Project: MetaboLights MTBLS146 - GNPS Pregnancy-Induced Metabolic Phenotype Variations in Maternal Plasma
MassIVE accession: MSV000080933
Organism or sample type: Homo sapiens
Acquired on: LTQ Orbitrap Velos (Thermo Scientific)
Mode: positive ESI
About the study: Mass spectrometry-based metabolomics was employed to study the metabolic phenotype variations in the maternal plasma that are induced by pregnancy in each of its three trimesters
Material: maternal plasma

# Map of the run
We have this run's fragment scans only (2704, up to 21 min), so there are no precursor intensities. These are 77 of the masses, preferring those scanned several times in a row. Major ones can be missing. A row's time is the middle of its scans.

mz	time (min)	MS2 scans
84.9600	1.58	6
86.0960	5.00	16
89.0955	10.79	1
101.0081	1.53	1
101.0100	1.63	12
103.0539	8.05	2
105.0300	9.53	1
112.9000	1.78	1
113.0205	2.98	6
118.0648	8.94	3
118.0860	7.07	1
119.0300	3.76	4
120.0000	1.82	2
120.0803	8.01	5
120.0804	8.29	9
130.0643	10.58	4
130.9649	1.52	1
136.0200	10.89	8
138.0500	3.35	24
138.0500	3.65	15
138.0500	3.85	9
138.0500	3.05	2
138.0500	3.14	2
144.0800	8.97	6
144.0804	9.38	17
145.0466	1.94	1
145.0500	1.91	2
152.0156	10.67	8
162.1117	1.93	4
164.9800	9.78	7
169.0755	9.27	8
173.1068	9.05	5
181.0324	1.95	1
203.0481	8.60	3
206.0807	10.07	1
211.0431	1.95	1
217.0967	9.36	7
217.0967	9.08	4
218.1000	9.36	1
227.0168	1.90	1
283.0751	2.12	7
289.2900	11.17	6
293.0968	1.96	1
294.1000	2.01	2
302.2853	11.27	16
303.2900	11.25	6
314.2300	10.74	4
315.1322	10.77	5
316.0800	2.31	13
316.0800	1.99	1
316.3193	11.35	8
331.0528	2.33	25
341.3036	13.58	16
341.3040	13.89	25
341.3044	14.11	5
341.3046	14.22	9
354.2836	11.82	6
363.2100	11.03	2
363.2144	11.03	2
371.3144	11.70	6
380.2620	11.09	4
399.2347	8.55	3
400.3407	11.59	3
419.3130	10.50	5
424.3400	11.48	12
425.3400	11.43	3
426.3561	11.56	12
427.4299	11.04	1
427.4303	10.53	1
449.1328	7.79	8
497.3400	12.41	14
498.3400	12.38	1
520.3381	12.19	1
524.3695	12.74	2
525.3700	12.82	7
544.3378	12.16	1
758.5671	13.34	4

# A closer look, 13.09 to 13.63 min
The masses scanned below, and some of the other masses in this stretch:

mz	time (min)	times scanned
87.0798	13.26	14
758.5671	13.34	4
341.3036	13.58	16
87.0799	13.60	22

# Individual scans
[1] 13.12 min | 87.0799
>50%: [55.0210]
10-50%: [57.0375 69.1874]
Ion formula C5H11O+; adduct and structure open. This scan alone may not settle the call. Some main peaks are unassigned, so the spectrum may be mixed.

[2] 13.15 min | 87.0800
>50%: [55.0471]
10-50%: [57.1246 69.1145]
Ion formula probably C5H11O+. This scan alone may not settle the call. Some main peaks are unassigned, so the spectrum may be mixed.

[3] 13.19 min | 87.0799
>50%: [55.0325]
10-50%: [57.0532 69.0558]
Ion formula probably C5H11O+. This scan alone may not settle the call. Some main peaks are unassigned, so the spectrum may be mixed.

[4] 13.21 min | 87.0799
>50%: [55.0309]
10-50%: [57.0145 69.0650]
Ion formula C5H11O+; adduct and structure open. This scan alone may not settle the call. Some main peaks are unassigned, so the spectrum may be mixed.

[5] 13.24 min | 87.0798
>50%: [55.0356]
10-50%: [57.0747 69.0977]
Ion formula C5H11O+; adduct and structure open. This scan alone may not settle the call. Some main peaks are unassigned, so the spectrum may be mixed.

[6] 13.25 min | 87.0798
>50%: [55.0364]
Ion formula probably C5H11O+. This scan alone may not settle the call. Some main peaks are unassigned, so the spectrum may be mixed.

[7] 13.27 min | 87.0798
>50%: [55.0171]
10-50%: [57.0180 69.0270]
Ion formula probably C5H11O+. This scan alone may not settle the call. Some main peaks are unassigned, so the spectrum may be mixed.

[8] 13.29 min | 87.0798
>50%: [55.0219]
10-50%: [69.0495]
Ion formula probably C5H11O+. This scan alone may not settle the call. Some main peaks are unassigned, so the spectrum may be mixed.

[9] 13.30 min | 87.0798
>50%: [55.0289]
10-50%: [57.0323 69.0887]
Ion formula probably C5H11O+. This scan alone may not settle the call. Some main peaks are unassigned, so the spectrum may be mixed.

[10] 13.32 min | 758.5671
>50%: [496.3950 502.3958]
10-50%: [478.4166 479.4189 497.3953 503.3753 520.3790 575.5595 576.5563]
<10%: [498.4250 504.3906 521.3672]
Ion formula probably C42H81NO8P+.
Fragment ions: 497.3953: C26H58O6P+; 520.3790: C27H55NO6P+

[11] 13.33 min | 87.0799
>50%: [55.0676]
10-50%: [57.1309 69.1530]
Ion formula probably C5H11O+. This scan alone may not settle the call. Some main peaks are unassigned, so the spectrum may be mixed.

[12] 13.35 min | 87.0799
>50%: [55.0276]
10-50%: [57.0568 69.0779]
Ion formula probably C5H11O+. This scan alone may not settle the call. Some main peaks are unassigned, so the spectrum may be mixed.

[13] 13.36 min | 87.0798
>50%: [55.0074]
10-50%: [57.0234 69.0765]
Ion formula probably C5H11O+. This scan alone may not settle the call. Some main peaks are unassigned, so the spectrum may be mixed.

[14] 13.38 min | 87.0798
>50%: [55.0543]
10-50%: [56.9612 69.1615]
Ion formula probably C5H11O+.
Ranked candidates for C5H10O [M+H]+: 2-methylbutanal, CCC(C)C=O (0.25); Methyl isopropyl ketone, CC(=O)C(C)C (0.04); 2-Pentanone, CCCC(C)=O (0.03); other (0.68)
Fragment ions: 55.0543: C4H7+

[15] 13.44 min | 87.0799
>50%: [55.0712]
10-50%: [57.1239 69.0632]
Ion formula C5H11O+; adduct and structure open. This scan alone may not settle the call. Some main peaks are unassigned, so the spectrum may be mixed.

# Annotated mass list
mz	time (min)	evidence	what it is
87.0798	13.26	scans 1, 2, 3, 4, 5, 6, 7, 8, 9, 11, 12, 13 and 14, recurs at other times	probably C5H11O+ (the spectrum may be mixed) (perhaps background, or a peak's tail)
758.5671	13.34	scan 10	tentatively C42H81NO8P+
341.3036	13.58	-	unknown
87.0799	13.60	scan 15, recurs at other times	probably C5H11O+ (the spectrum may be mixed) (perhaps background, or a peak's tail)